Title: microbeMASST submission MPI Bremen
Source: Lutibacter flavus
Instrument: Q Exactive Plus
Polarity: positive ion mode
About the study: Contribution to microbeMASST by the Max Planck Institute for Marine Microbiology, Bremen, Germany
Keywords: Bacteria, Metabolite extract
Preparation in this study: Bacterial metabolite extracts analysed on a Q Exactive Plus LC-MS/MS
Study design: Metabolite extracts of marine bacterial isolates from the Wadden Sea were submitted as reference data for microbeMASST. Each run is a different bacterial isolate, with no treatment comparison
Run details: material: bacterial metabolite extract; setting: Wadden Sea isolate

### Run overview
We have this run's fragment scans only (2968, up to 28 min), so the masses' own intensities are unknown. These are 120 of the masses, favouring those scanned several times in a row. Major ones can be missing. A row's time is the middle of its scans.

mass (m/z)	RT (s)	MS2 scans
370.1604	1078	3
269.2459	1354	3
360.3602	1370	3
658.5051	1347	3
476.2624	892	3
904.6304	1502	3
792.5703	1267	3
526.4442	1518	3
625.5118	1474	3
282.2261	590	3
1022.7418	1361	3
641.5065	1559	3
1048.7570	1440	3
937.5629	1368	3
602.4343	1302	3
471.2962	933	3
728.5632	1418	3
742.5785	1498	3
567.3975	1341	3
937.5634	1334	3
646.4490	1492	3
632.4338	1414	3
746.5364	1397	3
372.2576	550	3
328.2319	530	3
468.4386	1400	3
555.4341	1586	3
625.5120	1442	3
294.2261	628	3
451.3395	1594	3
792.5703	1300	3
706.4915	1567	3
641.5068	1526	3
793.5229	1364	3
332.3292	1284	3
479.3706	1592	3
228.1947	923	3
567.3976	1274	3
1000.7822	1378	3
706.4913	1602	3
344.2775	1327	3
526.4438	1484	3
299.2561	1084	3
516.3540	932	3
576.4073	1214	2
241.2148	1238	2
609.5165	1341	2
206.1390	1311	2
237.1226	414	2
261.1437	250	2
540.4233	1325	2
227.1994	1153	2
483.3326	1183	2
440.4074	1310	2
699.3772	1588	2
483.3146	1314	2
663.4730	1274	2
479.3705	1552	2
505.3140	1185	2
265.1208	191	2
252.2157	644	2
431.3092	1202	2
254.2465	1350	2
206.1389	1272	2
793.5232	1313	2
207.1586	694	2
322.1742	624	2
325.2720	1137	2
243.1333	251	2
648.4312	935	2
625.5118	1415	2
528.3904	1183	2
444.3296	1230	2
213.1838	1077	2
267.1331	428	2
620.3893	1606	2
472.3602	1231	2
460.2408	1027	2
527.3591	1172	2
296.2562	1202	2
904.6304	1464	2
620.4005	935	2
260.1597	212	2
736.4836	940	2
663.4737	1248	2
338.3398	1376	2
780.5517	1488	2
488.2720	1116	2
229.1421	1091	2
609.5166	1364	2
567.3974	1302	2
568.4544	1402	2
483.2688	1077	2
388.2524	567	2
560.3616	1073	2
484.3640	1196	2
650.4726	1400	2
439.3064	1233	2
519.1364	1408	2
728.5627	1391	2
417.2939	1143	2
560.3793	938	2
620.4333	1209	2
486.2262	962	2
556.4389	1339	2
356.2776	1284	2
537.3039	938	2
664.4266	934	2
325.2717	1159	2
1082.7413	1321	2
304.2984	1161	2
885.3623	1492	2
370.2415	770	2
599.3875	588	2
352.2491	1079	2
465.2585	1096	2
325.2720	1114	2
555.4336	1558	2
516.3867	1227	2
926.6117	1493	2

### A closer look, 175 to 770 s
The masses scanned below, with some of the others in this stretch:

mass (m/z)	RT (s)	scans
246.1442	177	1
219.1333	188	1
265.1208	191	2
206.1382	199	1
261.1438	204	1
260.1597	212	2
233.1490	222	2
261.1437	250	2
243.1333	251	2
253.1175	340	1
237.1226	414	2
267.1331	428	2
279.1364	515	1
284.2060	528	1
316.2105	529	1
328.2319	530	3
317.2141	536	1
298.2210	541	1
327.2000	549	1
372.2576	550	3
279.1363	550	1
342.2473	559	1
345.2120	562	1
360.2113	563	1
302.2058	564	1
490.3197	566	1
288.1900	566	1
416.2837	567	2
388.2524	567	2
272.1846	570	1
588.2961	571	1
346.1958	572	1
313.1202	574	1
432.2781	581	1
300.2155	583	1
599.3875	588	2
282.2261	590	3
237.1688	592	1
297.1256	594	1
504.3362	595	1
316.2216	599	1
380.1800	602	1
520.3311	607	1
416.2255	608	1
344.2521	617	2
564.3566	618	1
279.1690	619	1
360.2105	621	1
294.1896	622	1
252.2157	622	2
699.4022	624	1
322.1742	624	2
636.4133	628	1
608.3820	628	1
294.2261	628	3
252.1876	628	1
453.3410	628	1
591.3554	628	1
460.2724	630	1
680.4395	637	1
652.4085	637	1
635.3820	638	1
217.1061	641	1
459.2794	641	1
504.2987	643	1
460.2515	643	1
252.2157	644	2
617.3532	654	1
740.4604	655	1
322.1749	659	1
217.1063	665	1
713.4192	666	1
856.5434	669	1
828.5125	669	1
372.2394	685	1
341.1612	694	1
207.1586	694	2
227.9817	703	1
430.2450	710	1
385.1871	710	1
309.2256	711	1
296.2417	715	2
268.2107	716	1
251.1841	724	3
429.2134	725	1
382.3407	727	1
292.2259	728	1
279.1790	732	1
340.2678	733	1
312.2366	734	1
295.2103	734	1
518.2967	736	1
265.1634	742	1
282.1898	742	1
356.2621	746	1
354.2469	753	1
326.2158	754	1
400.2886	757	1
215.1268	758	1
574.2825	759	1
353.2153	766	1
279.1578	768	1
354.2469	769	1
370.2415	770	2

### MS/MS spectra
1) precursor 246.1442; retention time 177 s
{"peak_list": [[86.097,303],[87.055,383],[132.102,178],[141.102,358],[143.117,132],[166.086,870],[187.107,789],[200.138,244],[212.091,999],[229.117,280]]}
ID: Composition C10H20N3O4+; not identified further. Likely class: Carboxylic acids and derivatives.
Peaks:
229.117 = C10H17N2O4+ (loss of NH3)
200.138 = C9H18N3O2+ (loss of CH2O2)
187.107 = C8H15N2O3+ (loss of C2H5NO)
166.086 = C9H12NO2+
143.117 = C7H15N2O+
141.102 = C7H13N2O+
132.102 = C6H14NO2+
87.055 = C3H7N2O+
86.097 = C5H12N+

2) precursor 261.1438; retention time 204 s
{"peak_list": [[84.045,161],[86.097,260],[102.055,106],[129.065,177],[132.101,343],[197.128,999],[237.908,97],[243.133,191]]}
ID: Tentatively Glu-Leu, CC(C)CC(NC(=O)C(N)CCC(=O)O)C(=O)O or a related isomer (C11H20N2O5, [M+H]+). Likely class: Carboxylic acids and derivatives.
Peaks:
243.133 = C11H19N2O4+ (loss of H2O)
197.128 = C10H17N2O2+ (loss of CH2O2 + H2O)
132.101 = C6H14NO2+
129.065 = C5H9N2O2+
102.055 = C4H8NO2+
86.097 = C5H12N+
84.045 = C4H6NO+
Chance of each structure for C11H20N2O5 [M+H]+:
Glu-Leu, CC(C)CC(NC(=O)C(N)CCC(=O)O)C(=O)O: 0.30
glutamylisoleucine, CCC(C)C(NC(=O)C(N)CCC(=O)O)C(=O)O: 0.04
none of these: 0.66

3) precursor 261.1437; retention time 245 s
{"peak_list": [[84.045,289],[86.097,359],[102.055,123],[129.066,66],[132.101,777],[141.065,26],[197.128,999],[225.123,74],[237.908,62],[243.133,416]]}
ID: Tentatively Glu-Leu, CC(C)CC(NC(=O)C(N)CCC(=O)O)C(=O)O or a related isomer (C11H20N2O5, [M+H]+). Likely class: Carboxylic acids and derivatives.
Peaks:
243.133 = C11H19N2O4+ (loss of H2O)
225.123 = C11H17N2O3+ (loss of 2 H2O)
197.128 = C10H17N2O2+ (loss of CH2O2 + H2O)
132.101 = C6H14NO2+
129.066 = C5H9N2O2+
102.055 = C4H8NO2+
86.097 = C5H12N+
84.045 = C4H6NO+
Chance of each structure for C11H20N2O5 [M+H]+:
Glu-Leu, CC(C)CC(NC(=O)C(N)CCC(=O)O)C(=O)O: 0.46
glutamylisoleucine, CCC(C)C(NC(=O)C(N)CCC(=O)O)C(=O)O: 0.04
none of these: 0.50

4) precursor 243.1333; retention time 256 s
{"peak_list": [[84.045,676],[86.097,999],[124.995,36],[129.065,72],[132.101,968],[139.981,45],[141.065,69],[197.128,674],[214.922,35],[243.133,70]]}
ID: Appears at about the same time as scan 3, and the two masses fit one molecule, C11H20N2O5, as [M+H]+ there and [M+H-H2O]+ here. The ion is then C11H19N2O4+.
Peaks:
243.133 = C11H19N2O4+ (precursor)
197.128 = C10H17N2O2+ (loss of CH2O2)
141.065 = C6H9N2O2+
132.101 = C6H14NO2+
129.065 = C5H9N2O2+
86.097 = C5H12N+
84.045 = C4H6NO+
Chance of each structure for C11H18N2O4 [M+H]+:
3-(5-butan-2-yl-3,6-dioxopiperazin-2-yl)propanoic acid, CCC(C)C1NC(=O)C(CCC(=O)O)NC1=O: 0.05
PyroglutamylIsoleucine, CCC(C)C(NC(=O)C1CCC(=O)N1)C(=O)O: 0.05
Pyroglutamylleucine, CC(C)CC(NC(=O)C1CCC(=O)N1)C(=O)O: 0.05
none of these: 0.85

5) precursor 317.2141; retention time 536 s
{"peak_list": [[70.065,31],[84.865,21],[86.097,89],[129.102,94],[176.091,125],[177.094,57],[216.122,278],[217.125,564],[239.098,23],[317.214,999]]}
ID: Fragments with one fitting formula: 86.097 C5H12N+, 70.065 C4H8N+. Often a marker: 86.097 (leucine or isoleucine immonium); isomers are possible.

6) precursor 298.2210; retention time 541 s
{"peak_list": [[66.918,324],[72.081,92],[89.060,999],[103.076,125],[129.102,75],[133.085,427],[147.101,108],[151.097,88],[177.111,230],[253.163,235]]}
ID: Best ion formula, uncertain: C13H32NO6+.
Peaks:
253.163 = C11H25O6+ (loss of C2H7N)
151.097 = C6H15O4+
147.101 = C7H15O3+
133.085 = C6H13O3+
103.076 = C5H11O2+
89.060 = C4H9O2+

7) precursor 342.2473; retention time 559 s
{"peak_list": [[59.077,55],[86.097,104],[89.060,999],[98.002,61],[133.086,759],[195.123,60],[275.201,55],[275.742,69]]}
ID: Ion C15H36NO7+, likely [M+NH4]+ of C15H32O7; structure open.
Peaks:
195.123 = C8H19O5+
133.086 = C6H13O3+
89.060 = C4H9O2+
Chance of each structure for C15H32O7 [M+NH4]+:
CC(C)OCCOCCOCCOCCOCCOCCO: 0.14
CCCOCCOCCOCCOCCOCCOCCO: 0.05
none of these: 0.81

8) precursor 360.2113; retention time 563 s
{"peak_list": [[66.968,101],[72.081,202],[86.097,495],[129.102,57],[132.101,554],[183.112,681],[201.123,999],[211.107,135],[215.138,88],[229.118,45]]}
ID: Tentatively Glu-Val-Leu, CC(C)CC(NC(=O)C(NC(=O)C(N)CCC(=O)O)C(C)C)C(=O)O or a related isomer (C16H29N3O6, [M+H]+).
Peaks:
229.118 = C10H17N2O4+
215.138 = C10H19N2O3+
211.107 = C10H15N2O3+
201.123 = C9H17N2O3+
183.112 = C9H15N2O2+
132.101 = C6H14NO2+
129.102 = C6H13N2O+
86.097 = C5H12N+
72.081 = C4H10N+
Chance of each structure for C16H29N3O6 [M+H]+:
Glu-Val-Leu, CC(C)CC(NC(=O)C(NC(=O)C(N)CCC(=O)O)C(C)C)C(=O)O: 0.32
Glu-Val-Ile, CCC(C)C(NC(=O)C(NC(=O)C(N)CCC(=O)O)C(C)C)C(=O)O: 0.11
none of these: 0.57

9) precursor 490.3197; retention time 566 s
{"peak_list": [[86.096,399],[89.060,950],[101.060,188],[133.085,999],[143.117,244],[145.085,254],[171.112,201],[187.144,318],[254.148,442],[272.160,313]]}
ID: Best ion formula, uncertain: C21H48NO11+.
Peaks:
145.085 = C7H13O3+
133.085 = C6H13O3+
101.060 = C5H9O2+
89.060 = C4H9O2+

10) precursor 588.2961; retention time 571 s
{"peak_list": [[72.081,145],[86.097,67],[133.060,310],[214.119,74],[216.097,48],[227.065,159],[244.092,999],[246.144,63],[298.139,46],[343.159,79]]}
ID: Fragments with one fitting formula: 86.097 C5H12N+, 72.081 C4H10N+.

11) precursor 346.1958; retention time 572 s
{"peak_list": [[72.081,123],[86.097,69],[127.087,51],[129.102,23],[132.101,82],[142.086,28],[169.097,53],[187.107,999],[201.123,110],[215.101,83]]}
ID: Tentatively Asp-Val-Leu, CC(C)CC(NC(=O)C(NC(=O)C(N)CC(=O)O)C(C)C)C(=O)O or a related isomer (C15H27N3O6, [M+H]+). Likely class: Polypeptides.
Peaks:
201.123 = C9H17N2O3+
187.107 = C8H15N2O3+
169.097 = C8H13N2O2+
132.101 = C6H14NO2+
127.087 = C6H11N2O+
86.097 = C5H12N+
72.081 = C4H10N+
Chance of each structure for C15H27N3O6 [M+H]+:
Asp-Val-Leu, CC(C)CC(NC(=O)C(NC(=O)C(N)CC(=O)O)C(C)C)C(=O)O: 0.29
Asp-Val-Ile, CCC(C)C(NC(=O)C(NC(=O)C(N)CC(=O)O)C(C)C)C(=O)O: 0.12
none of these: 0.59

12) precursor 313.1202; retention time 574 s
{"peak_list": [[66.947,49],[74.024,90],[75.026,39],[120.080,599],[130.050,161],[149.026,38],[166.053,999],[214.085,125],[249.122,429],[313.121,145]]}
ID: Tentatively CS(=O)CCC(NC(=O)C(N)Cc1ccccc1)C(=O)O or a related isomer (C14H20N2O4S, [M+H]+).
Peaks:
313.121 = C14H21N2O4S+ (precursor)
249.122 = C13H17N2O3+ (loss of CH4OS)
214.085 = C13H12NO2+
166.053 = C5H12NO3S+
130.050 = C5H8NO3+
120.080 = C8H10N+
74.024 = C2H4NO2+

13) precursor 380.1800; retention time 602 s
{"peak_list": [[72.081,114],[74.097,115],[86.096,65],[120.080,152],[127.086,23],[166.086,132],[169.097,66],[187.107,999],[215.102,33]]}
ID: Tentatively Asp-Val-Phe, CC(C)C(NC(=O)C(N)CC(=O)O)C(=O)NC(Cc1ccccc1)C(=O)O or a related isomer (C18H25N3O6, [M+H]+). Likely class: Polypeptides.
Peaks:
187.107 = C8H15N2O3+
169.097 = C8H13N2O2+
166.086 = C9H12NO2+
120.080 = C8H10N+
86.096 = C5H12N+
74.097 = C4H12N+
72.081 = C4H10N+

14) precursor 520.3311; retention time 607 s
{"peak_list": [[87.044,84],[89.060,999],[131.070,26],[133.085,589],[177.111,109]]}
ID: Putatively undecaethylene glycol (C22H46O12, [M+NH4]+): OCCOCCOCCOCCOCCOCCOCCOCCOCCOCCOCCO.
Peaks:
177.111 = C8H17O4+
133.085 = C6H13O3+
131.070 = C6H11O3+
89.060 = C4H9O2+
87.044 = C4H7O2+

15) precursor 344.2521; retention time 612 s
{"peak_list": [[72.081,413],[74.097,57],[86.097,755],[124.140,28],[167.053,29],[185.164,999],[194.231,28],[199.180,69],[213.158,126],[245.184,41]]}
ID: Ion C17H34N3O4+, likely [M+H]+ of C17H33N3O4; structure open. Likely class: Polypeptides.
Peaks:
213.158 = C11H21N2O2+
199.180 = C11H23N2O+
185.164 = C10H21N2O+
86.097 = C5H12N+
74.097 = C4H12N+
72.081 = C4H10N+
Chance of each structure for C17H33N3O4 [M+H]+:
Val-Ile-Ile, CCC(C)C(NC(=O)C(NC(=O)C(N)C(C)C)C(C)CC)C(=O)O: 0.06
Val-Ile-Leu, CCC(C)C(NC(=O)C(N)C(C)C)C(=O)NC(CC(C)C)C(=O)O: 0.04
Val-Leu-Ile, CCC(C)C(NC(=O)C(CC(C)C)NC(=O)C(N)C(C)C)C(=O)O: 0.03
none of these: 0.87

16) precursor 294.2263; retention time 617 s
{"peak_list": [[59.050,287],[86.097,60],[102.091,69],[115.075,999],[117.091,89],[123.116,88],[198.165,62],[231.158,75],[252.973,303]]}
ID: Ion C14H32NO5+, likely [M+NH4]+ of C14H28O5; structure open.
Peaks:
231.158 = C12H23O4+
123.116 = C9H15+
117.091 = C6H13O2+
115.075 = C6H11O2+
59.050 = C3H7O+

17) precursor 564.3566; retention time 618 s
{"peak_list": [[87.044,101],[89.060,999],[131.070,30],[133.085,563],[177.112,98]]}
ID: Level 3: C24H50O13 | [M+NH4]+ | dodecaethylene glycol or isomer | OCCOCCOCCOCCOCCOCCOCCOCCOCCOCCOCCOCCO.
Peaks:
177.112 = C8H17O4+
133.085 = C6H13O3+
131.070 = C6H11O3+
89.060 = C4H9O2+
87.044 = C4H7O2+

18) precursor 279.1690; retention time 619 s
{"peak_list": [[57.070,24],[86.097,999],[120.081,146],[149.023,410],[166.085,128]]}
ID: Ion C15H23N2O3+, likely [M+H]+ of C15H22N2O3; structure open.
Peaks:
166.085 = C9H12NO2+
149.023 = C8H5O3+
120.081 = C8H10N+
86.097 = C5H12N+
Chance of each structure for C15H22N2O3 [M+H]+:
H-Ile-Phe, CCC(C)C(N)C(=O)NC(Cc1ccccc1)C(=O)O: 0.17
H-Leu-Phe-OH, CC(C)CC(N)C(=O)NC(Cc1ccccc1)C(=O)O: 0.06
none of these: 0.77

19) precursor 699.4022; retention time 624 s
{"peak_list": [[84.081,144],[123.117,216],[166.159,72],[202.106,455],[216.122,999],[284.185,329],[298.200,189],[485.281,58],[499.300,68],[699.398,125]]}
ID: Fragments with one fitting formula: 166.159 C11H20N+, 123.117 C9H15+, 84.081 C5H10N+.

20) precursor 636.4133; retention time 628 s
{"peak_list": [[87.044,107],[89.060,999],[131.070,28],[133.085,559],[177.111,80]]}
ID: Ion C28H62NO14+, likely [M+NH4]+ of C28H58O14; structure open.
Peaks:
177.111 = C8H17O4+
133.085 = C6H13O3+
89.060 = C4H9O2+
87.044 = C4H7O2+
Chance of each structure for C28H58O14 [M+NH4]+:
CCOCCOCCOCCOCCOCCOCCOCCOCCOCCOCCOCCOCCOCCO: 0.19
OCCOCCOCCOCCOCCOCCOCCCCOCCOCCOCCOCCOCCOCCO (in silico): 0.13
none of these: 0.68

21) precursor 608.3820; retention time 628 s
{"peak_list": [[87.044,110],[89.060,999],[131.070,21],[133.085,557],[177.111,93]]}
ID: Best structure, with high confidence: HO-PEG13-OH, OCCOCCOCCOCCOCCOCCOCCOCCOCCOCCOCCOCCOCCO (C26H54O14, [M+NH4]+).
Peaks:
177.111 = C8H17O4+
133.085 = C6H13O3+
89.060 = C4H9O2+
87.044 = C4H7O2+
Chance of each structure for C26H54O14 [M+NH4]+:
HO-PEG13-OH, OCCOCCOCCOCCOCCOCCOCCOCCOCCOCCOCCOCCOCCO: 0.97
none of these: 0.03

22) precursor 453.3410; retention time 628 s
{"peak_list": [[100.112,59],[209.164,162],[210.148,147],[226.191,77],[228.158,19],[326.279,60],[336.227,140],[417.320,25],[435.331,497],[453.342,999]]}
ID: Composition C24H45N4O4+; not identified further.
Peaks:
453.342 = C24H45N4O4+ (precursor)
435.331 = C24H43N4O3+ (loss of H2O)
417.320 = C24H41N4O2+ (loss of 2 H2O)
336.227 = C18H30N3O3+
326.279 = C18H36N3O2+
226.191 = C12H24N3O+
210.148 = C12H20NO2+
209.164 = C12H21N2O+
100.112 = C6H14N+

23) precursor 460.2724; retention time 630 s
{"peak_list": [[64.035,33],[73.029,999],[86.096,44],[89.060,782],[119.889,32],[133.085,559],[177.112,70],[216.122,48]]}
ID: Ion C19H42NO11+, likely [M+NH4]+ of C19H38O11; structure open. Likely class: Carboxylic acids and derivatives.
Peaks:
177.112 = C8H17O4+
133.085 = C6H13O3+
89.060 = C4H9O2+
73.029 = C3H5O2+
Chance of each structure for C19H38O11 [M+NH4]+:
O=COCCOCCOCCOCCOCCOCCOCCOCCOCCO (in silico): 0.21
none of these: 0.79

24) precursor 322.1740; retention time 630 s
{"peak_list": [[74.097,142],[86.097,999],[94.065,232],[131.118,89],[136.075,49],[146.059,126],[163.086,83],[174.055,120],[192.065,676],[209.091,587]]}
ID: Ion C16H24N3O4+, likely [M+H]+ of C16H23N3O4; structure open. Likely class: Carboxylic acids and derivatives.
Peaks:
209.091 = C10H13N2O3+
192.065 = C10H10NO3+
174.055 = C10H8NO2+
163.086 = C9H11N2O+
146.059 = C9H8NO+
136.075 = C8H10NO+
131.118 = C6H15N2O+
94.065 = C6H8N+
86.097 = C5H12N+
74.097 = C4H12N+
Chance of each structure for C16H23N3O4 [M+H]+:
CC(C)CC(N)C(=O)NC(CC(=O)c1ccccc1N)C(=O)O (in silico): 0.10
CCC(C)C(N)C(=O)NC(CC(=O)c1ccccc1N)C(=O)O (in silico): 0.07
none of these: 0.83

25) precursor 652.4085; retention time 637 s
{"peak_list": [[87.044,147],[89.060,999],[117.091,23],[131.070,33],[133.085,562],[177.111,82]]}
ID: [M+NH4]+ of C28H58O15. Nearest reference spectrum HO-PEG14-OH, C(COCCOCCOCCOCCOCCOCCO)OCCOCCOCCOCCOCCOCCOCCO; the fit is partial, so an isomer is as likely.
Peaks:
177.111 = C8H17O4+
133.085 = C6H13O3+
131.070 = C6H11O3+
117.091 = C6H13O2+
89.060 = C4H9O2+
87.044 = C4H7O2+

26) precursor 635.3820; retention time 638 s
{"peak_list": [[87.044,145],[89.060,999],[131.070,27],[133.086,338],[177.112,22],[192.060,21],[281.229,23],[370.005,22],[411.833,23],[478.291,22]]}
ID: Appears at about the same time as scan 25, and together they fit one molecule, C28H58O15, as [M+NH4]+ there and [M+H]+ here. Likely HO-PEG14-OH, OCCOCCOCCOCCOCCOCCOCCOCCOCCOCCOCCOCCOCCOCCO (C28H58O15, [M+H]+). Likely class: Organooxygen compounds.
Peaks:
133.086 = C6H13O3+
89.060 = C4H9O2+
87.044 = C4H7O2+
Chance of each structure for C28H58O15 [M+H]+:
HO-PEG14-OH, OCCOCCOCCOCCOCCOCCOCCOCCOCCOCCOCCOCCOCCOCCO: 0.82
none of these: 0.18

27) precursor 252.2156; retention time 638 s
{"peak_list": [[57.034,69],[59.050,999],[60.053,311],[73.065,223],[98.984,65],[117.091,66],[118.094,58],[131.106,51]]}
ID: Ion C12H30NO4+, likely [M+NH4]+ of C12H26O4; structure open. Likely class: Organooxygen compounds.
Peaks:
131.106 = C7H15O2+
117.091 = C6H13O2+
73.065 = C4H9O+
59.050 = C3H7O+
57.034 = C3H5O+

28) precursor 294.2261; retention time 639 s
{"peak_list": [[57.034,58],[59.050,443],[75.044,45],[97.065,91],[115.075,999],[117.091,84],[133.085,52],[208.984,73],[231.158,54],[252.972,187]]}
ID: Ion C14H32NO5+, likely [M+NH4]+ of C14H28O5; structure open.
Peaks:
231.158 = C12H23O4+
133.085 = C6H13O3+
117.091 = C6H13O2+
115.075 = C6H11O2+
97.065 = C6H9O+
75.044 = C3H7O2+
59.050 = C3H7O+
57.034 = C3H5O+

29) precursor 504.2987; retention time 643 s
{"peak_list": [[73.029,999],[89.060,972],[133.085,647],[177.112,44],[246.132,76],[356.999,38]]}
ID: Ion C21H46NO12+, likely [M+NH4]+ of C21H42O12; structure open. Likely class: Carboxylic acids and derivatives.
Peaks:
177.112 = C8H17O4+
133.085 = C6H13O3+
89.060 = C4H9O2+
73.029 = C3H5O2+

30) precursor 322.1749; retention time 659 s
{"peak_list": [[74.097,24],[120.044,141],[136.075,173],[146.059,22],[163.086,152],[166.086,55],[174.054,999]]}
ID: Ion C16H24N3O4+, likely [M+H]+ of C16H23N3O4; structure open. Likely class: Carboxylic acids and derivatives.
Peaks:
174.054 = C10H8NO2+
166.086 = C9H12NO2+
163.086 = C9H11N2O+
136.075 = C8H10NO+
120.044 = C7H6NO+
Chance of each structure for C16H23N3O4 [M+H]+:
CC(C)CC(NC(=O)C(N)CC(=O)c1ccccc1N)C(=O)O (in silico): 0.10
CCC(C)C(NC(=O)C(N)CC(=O)c1ccccc1N)C(=O)O (in silico): 0.08
none of these: 0.82

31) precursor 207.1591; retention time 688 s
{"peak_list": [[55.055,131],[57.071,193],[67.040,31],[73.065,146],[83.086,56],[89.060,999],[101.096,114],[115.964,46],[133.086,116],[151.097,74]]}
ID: Best structure, with high confidence: Triethylene glycol monobutyl ether, CCCCOCCOCCOCCO (C10H22O4, [M+H]+). Likely class: Organooxygen compounds.
Peaks:
151.097 = C6H15O4+ (loss of C4H8)
133.086 = C6H13O3+ (loss of C4H10O)
101.096 = C6H13O+
89.060 = C4H9O2+
83.086 = C6H11+
73.065 = C4H9O+
57.071 = C4H9+
55.055 = C4H7+
Chance of each structure for C10H22O4 [M+H]+:
Triethylene glycol monobutyl ether, CCCCOCCOCCOCCO: 0.90
none of these: 0.10

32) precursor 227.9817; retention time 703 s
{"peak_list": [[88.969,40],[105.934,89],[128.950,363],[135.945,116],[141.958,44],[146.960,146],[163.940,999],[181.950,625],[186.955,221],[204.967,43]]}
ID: Likely inorganic or metal-containing ion.

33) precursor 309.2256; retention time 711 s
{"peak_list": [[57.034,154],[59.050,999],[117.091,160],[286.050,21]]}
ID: Ion C15H33O6+, likely [M+H]+ of C15H32O6; structure open. Likely class: Organooxygen compounds.
Peaks:
117.091 = C6H13O2+
59.050 = C3H7O+
57.034 = C3H5O+
Chance of each structure for C15H32O6 [M+H]+:
PPG (5), CC(O)COC(C)COC(C)COC(C)COC(C)CO: 0.28
CC(O)COCC(C)OC(C)COCC(C)OC(C)CO: 0.08
CC(O)COC(C)COCC(C)OCC(C)OCC(C)O: 0.04
OCCCOCCCOCCCOCCCOCCCO: 0.03
none of these: 0.57

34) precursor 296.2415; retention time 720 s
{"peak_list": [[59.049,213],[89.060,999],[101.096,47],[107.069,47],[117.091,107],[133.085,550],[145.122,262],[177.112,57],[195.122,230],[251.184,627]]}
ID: Ion C14H34NO5+, likely [M+NH4]+ of C14H30O5; structure open. Likely class: Organooxygen compounds.
Peaks:
251.184 = C12H27O5+ (loss of C2H7N)
195.122 = C8H19O5+
145.122 = C8H17O2+
133.085 = C6H13O3+
117.091 = C6H13O2+
101.096 = C6H13O+
89.060 = C4H9O2+
59.049 = C3H7O+
Chance of each structure for C14H30O5 [M+NH4]+:
1-[2-[2-[2-(2-ethoxyethoxy)ethoxy]ethoxy]ethoxy]butane, CCCCOCCOCCOCCOCCOCC: 0.48
none of these: 0.52

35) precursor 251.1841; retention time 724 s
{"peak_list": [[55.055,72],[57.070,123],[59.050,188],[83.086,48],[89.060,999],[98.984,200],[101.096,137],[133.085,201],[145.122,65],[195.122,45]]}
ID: Ion C12H27O5+, likely [M+H]+ of C12H26O5; structure open. Likely class: Organooxygen compounds.
Peaks:
195.122 = C8H19O5+ (loss of C4H8)
145.122 = C8H17O2+
133.085 = C6H13O3+
101.096 = C6H13O+
89.060 = C4H9O2+
83.086 = C6H11+
59.050 = C3H7O+
57.070 = C4H9+
55.055 = C4H7+
Chance of each structure for C12H26O5 [M+H]+:
Tetraethyleneglycol monobutyl ether, CCCCOCCOCCOCCOCCO: 0.24
none of these: 0.76

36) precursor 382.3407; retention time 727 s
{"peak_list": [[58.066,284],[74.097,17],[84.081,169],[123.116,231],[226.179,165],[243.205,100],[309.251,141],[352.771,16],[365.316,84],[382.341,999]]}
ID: Ion C22H44N3O2+, likely [M+H]+ of C22H43N3O2; structure open.
Peaks:
382.341 = C22H44N3O2+ (precursor)
365.316 = C22H41N2O2+ (loss of NH3)
243.205 = C13H27N2O2+
226.179 = C13H24NO2+
123.116 = C9H15+
84.081 = C5H10N+
74.097 = C4H12N+
58.066 = C3H8N+

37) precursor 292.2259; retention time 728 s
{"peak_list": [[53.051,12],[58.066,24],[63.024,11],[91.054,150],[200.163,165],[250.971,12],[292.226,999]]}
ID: Ion C18H30NO2+, likely [M]+ of C18H30NO2; structure open. Likely class: Benzene and substituted derivatives.
Peaks:
292.226 = C18H30NO2+ (precursor)
200.163 = C11H22NO2+ (loss of C7H8)
91.054 = C7H7+
58.066 = C3H8N+
Chance of each structure for C18H30NO2 [M]+:
C[N+](C)(CCCCCCCCC(=O)O)Cc1ccccc1 (in silico): 0.13
none of these: 0.87

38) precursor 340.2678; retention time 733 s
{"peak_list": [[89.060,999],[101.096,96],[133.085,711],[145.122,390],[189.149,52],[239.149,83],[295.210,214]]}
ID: Ion C16H38NO6+, likely [M+NH4]+ of C16H34O6; structure open. Likely class: Organooxygen compounds.
Peaks:
295.210 = C14H31O6+ (loss of C2H7N)
239.149 = C10H23O6+
145.122 = C8H17O2+
133.085 = C6H13O3+
101.096 = C6H13O+
89.060 = C4H9O2+
Chance of each structure for C16H34O6 [M+NH4]+:
CCCCOCCOCCOCCOCCOCCOCC: 0.08
2-[2-[2-[2-(2-hexoxyethoxy)ethoxy]ethoxy]ethoxy]ethanol, CCCCCCOCCOCCOCCOCCOCCO: 0.08
none of these: 0.84

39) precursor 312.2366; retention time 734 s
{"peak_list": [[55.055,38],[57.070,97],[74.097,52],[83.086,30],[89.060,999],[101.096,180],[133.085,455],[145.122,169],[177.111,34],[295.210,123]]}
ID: Likely 2-[2-[2-[2-(2-butoxyethoxy)ethoxy]ethoxy]ethoxy]ethanol, CCCCOCCOCCOCCOCCOCCO (C14H30O6, [M+NH4]+). Likely class: Organooxygen compounds.
Peaks:
145.122 = C8H17O2+
133.085 = C6H13O3+
101.096 = C6H13O+
89.060 = C4H9O2+
57.070 = C4H9+
Chance of each structure for C14H30O6 [M+NH4]+:
2-[2-[2-[2-(2-butoxyethoxy)ethoxy]ethoxy]ethoxy]ethanol, CCCCOCCOCCOCCOCCOCCO: 0.74
none of these: 0.26

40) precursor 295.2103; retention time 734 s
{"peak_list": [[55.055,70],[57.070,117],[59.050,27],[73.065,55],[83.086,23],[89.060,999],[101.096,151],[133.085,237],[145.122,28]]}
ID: Appears at about the same time as scan 39, and together they fit one molecule, C14H30O6, as [M+NH4]+ there and [M+H]+ here. So this ion is probably C14H31O6+.
Peaks:
133.085 = C6H13O3+
101.096 = C6H13O+
89.060 = C4H9O2+
73.065 = C4H9O+
57.070 = C4H9+
55.055 = C4H7+

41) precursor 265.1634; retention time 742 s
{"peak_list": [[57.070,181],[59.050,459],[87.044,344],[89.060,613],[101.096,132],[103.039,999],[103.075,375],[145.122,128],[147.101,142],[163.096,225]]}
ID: Ion C12H25O6+, likely [M+H]+ of C12H24O6; structure open.
Peaks:
163.096 = C7H15O4+
147.101 = C7H15O3+
145.122 = C8H17O2+
103.075 = C5H11O2+
103.039 = C4H7O3+
101.096 = C6H13O+
89.060 = C4H9O2+
87.044 = C4H7O2+
59.050 = C3H7O+
57.070 = C4H9+

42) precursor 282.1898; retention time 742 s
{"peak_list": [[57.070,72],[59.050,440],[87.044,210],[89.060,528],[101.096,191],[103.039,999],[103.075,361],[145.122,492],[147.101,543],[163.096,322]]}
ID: Comes out with scan 41, and together they fit one molecule, C12H24O6, as [M+H]+ there and [M+NH4]+ here. The ion is then C12H28NO6+.
Peaks:
163.096 = C7H15O4+
147.101 = C7H15O3+
145.122 = C8H17O2+
103.075 = C5H11O2+
103.039 = C4H7O3+
101.096 = C6H13O+
89.060 = C4H9O2+
87.044 = C4H7O2+
59.050 = C3H7O+
57.070 = C4H9+
Chance of each structure for C12H24O6 [M+NH4]+:
2-[2-[2-(2-butoxyethoxy)ethoxy]ethoxy]acetic acid, CCCCOCCOCCOCCOCC(=O)O: 0.51
none of these: 0.49

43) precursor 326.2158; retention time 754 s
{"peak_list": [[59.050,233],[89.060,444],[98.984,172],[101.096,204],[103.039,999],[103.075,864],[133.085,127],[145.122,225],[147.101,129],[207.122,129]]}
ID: Ion C14H32NO7+, likely [M+NH4]+ of C14H28O7; structure open.
Peaks:
207.122 = C9H19O5+
147.101 = C7H15O3+
145.122 = C8H17O2+
133.085 = C6H13O3+
103.075 = C5H11O2+
103.039 = C4H7O3+
101.096 = C6H13O+
89.060 = C4H9O2+
59.050 = C3H7O+
Chance of each structure for C14H28O7 [M+NH4]+:
2-[2-[2-[2-(2-butoxyethoxy)ethoxy]ethoxy]ethoxy]acetic acid, CCCCOCCOCCOCCOCCOCC(=O)O: 0.46
none of these: 0.54

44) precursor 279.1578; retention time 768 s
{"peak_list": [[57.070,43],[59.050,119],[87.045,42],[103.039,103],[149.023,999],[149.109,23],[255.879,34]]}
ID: Tentatively Dibutyl phthalate, CCCCOC(=O)c1ccccc1C(=O)OCCCC or a related isomer (C16H22O4, [M+H]+). Likely class: Benzene and substituted derivatives.
Peaks:
149.023 = C8H5O3+
103.039 = C4H7O3+
87.045 = C4H7O2+
59.050 = C3H7O+
57.070 = C4H9+

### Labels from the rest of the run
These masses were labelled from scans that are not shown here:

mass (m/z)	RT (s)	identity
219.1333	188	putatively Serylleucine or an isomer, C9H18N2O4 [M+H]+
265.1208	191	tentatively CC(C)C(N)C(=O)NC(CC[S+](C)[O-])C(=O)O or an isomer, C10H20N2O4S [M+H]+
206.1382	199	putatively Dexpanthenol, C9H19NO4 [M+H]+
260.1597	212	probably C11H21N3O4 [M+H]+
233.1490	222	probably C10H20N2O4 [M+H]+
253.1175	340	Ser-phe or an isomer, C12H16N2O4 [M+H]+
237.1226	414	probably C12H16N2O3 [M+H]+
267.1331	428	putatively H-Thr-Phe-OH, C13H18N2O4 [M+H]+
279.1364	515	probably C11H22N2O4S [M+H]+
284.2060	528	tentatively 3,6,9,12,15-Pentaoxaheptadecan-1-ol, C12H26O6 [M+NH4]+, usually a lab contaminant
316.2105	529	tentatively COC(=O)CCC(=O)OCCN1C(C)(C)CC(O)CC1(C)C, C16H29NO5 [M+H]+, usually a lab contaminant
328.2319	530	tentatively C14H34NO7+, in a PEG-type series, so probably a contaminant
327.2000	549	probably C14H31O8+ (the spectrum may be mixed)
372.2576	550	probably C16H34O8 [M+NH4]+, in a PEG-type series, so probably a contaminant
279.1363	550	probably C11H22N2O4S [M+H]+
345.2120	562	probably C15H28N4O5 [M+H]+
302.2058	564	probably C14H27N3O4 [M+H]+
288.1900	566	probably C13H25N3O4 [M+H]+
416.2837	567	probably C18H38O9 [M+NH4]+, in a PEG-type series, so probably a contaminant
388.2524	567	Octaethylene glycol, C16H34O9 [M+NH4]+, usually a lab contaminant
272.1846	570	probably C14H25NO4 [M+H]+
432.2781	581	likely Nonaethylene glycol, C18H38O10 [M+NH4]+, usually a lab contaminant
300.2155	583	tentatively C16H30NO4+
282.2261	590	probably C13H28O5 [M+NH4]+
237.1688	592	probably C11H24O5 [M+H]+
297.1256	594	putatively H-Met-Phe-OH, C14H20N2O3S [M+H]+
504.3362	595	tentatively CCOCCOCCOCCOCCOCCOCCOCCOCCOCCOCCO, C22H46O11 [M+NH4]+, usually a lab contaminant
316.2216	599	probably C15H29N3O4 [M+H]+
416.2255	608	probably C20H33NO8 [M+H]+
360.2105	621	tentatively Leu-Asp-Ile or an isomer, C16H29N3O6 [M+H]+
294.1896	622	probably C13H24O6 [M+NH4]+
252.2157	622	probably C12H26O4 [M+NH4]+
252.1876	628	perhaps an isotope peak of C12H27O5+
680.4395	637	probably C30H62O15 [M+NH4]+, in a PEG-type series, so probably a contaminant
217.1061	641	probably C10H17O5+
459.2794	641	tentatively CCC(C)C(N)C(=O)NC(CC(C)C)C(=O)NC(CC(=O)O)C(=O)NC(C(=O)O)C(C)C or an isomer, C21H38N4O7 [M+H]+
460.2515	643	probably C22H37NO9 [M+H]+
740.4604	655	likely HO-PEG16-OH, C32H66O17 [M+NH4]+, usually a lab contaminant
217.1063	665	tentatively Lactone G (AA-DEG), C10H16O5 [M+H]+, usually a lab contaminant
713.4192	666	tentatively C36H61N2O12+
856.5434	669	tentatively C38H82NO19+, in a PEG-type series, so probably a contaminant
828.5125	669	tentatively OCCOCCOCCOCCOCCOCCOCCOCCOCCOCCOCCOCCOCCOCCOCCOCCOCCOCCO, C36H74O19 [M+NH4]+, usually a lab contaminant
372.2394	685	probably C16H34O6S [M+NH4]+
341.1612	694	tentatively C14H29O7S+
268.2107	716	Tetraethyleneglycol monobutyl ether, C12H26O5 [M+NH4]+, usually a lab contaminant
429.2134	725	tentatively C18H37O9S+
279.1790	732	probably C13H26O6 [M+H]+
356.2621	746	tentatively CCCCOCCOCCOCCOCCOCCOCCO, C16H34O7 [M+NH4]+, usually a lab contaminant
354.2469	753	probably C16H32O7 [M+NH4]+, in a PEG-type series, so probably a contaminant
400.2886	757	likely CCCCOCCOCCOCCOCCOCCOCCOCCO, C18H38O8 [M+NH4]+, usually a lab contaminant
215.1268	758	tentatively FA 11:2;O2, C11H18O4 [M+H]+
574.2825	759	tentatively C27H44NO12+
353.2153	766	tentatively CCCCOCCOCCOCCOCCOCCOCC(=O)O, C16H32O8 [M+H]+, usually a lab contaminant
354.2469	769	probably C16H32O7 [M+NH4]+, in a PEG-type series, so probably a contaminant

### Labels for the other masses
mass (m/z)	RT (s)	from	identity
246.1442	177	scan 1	C10H20N3O4+
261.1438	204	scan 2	tentatively Glu-Leu or an isomer, C11H20N2O5 [M+H]+
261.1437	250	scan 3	tentatively Glu-Leu or an isomer, C11H20N2O5 [M+H]+
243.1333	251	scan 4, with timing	probably [M+H-H2O]+ of the molecule that gives 261.1437 (tentatively Glu-Leu or an isomer)
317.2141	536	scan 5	no label
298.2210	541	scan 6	tentatively C13H32NO6+
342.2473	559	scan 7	probably C15H32O7 [M+NH4]+
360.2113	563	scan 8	tentatively Glu-Val-Leu or an isomer, C16H29N3O6 [M+H]+
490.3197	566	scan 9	tentatively C21H48NO11+
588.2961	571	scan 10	no label
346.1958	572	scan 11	tentatively Asp-Val-Leu or an isomer, C15H27N3O6 [M+H]+
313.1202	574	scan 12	tentatively CS(=O)CCC(NC(=O)C(N)Cc1ccccc1)C(=O)O or an isomer, C14H20N2O4S [M+H]+
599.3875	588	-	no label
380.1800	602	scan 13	tentatively Asp-Val-Phe or an isomer, C18H25N3O6 [M+H]+
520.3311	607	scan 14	putatively undecaethylene glycol, C22H46O12 [M+NH4]+, usually a lab contaminant
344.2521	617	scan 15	probably C17H33N3O4 [M+H]+
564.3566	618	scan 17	tentatively dodecaethylene glycol or an isomer, C24H50O13 [M+NH4]+, usually a lab contaminant
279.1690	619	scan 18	probably C15H22N2O3 [M+H]+
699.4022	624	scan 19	no label
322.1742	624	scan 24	probably C16H23N3O4 [M+H]+
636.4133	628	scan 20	probably C28H58O14 [M+NH4]+, in a PEG-type series, so probably a contaminant
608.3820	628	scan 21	HO-PEG13-OH, C26H54O14 [M+NH4]+, usually a lab contaminant
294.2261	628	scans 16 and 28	probably C14H28O5 [M+NH4]+
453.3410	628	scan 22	C24H45N4O4+
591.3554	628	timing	probably [M+H]+ of the molecule that gives 608.3820 (HO-PEG13-OH), usually a lab contaminant
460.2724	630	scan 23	probably C19H38O11 [M+NH4]+
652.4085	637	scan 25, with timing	probably [M+NH4]+ of the molecule that gives 635.3820 (likely HO-PEG14-OH), usually a lab contaminant
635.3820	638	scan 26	likely HO-PEG14-OH, C28H58O15 [M+H]+, usually a lab contaminant
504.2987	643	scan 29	probably C21H42O12 [M+NH4]+
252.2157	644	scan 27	probably C12H26O4 [M+NH4]+
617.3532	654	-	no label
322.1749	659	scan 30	probably C16H23N3O4 [M+H]+
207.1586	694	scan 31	Triethylene glycol monobutyl ether, C10H22O4 [M+H]+, usually a lab contaminant
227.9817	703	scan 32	probably an inorganic or metal-containing ion
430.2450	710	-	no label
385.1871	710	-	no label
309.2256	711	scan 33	probably C15H32O6 [M+H]+
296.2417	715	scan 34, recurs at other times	probably C14H30O5 [M+NH4]+ (perhaps background, or a peak's tail)
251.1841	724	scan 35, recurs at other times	probably C12H26O5 [M+H]+ (perhaps background, or a peak's tail)
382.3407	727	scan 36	probably C22H43N3O2 [M+H]+
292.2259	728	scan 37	probably C18H30NO2 [M]+
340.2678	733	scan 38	probably C16H34O6 [M+NH4]+
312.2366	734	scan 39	likely 2-[2-[2-[2-(2-butoxyethoxy)ethoxy]ethoxy]ethoxy]ethanol, C14H30O6 [M+NH4]+, usually a lab contaminant
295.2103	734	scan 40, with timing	probably [M+H]+ of the molecule that gives 312.2366 (C14H30O6), usually a lab contaminant
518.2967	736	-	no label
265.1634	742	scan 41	probably C12H24O6 [M+H]+, in a PEG-type series, so probably a contaminant
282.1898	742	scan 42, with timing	probably [M+NH4]+ of the molecule that gives 265.1634 (C12H24O6), in a PEG-type series, so probably a contaminant
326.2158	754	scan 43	probably C14H28O7 [M+NH4]+, in a PEG-type series, so probably a contaminant
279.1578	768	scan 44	tentatively Dibutyl phthalate or an isomer, C16H22O4 [M+H]+, usually a lab contaminant
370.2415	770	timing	probably [M+NH4]+ of the molecule that gives 353.2153 (tentatively CCCCOCCOCCOCCOCCOCCOCC(=O)O), usually a lab contaminant

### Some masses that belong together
- At 250 s, 2 masses probably come from one molecule, tentatively Glu-Leu or an isomer (C11H20N2O5): 261.1437 [M+H]+ and 243.1333 [M+H-H2O]+.
- At 628 s, 2 masses probably come from one molecule, HO-PEG13-OH (C26H54O14), usually a lab contaminant: 608.3820 [M+NH4]+ and 591.3554 [M+H]+.
- At 638 s, 2 masses probably come from one molecule, likely HO-PEG14-OH (C28H58O15), usually a lab contaminant: 635.3820 [M+H]+ and 652.4085 [M+NH4]+.
- At 734 s, 2 masses probably come from one molecule, likely 2-[2-[2-[2-(2-butoxyethoxy)ethoxy]ethoxy]ethoxy]ethanol (C14H30O6), usually a lab contaminant: 312.2366 [M+NH4]+ and 295.2103 [M+H]+.
- At 742 s, 2 masses probably come from one molecule, C12H24O6, in a PEG-type series, so probably a contaminant: 265.1634 [M+H]+ and 282.1898 [M+NH4]+.
- At 766 s, 2 masses probably come from one molecule, tentatively CCCCOCCOCCOCCOCCOCCOCC(=O)O (C16H32O8), usually a lab contaminant: 353.2153 [M+H]+ and 370.2415 [M+NH4]+.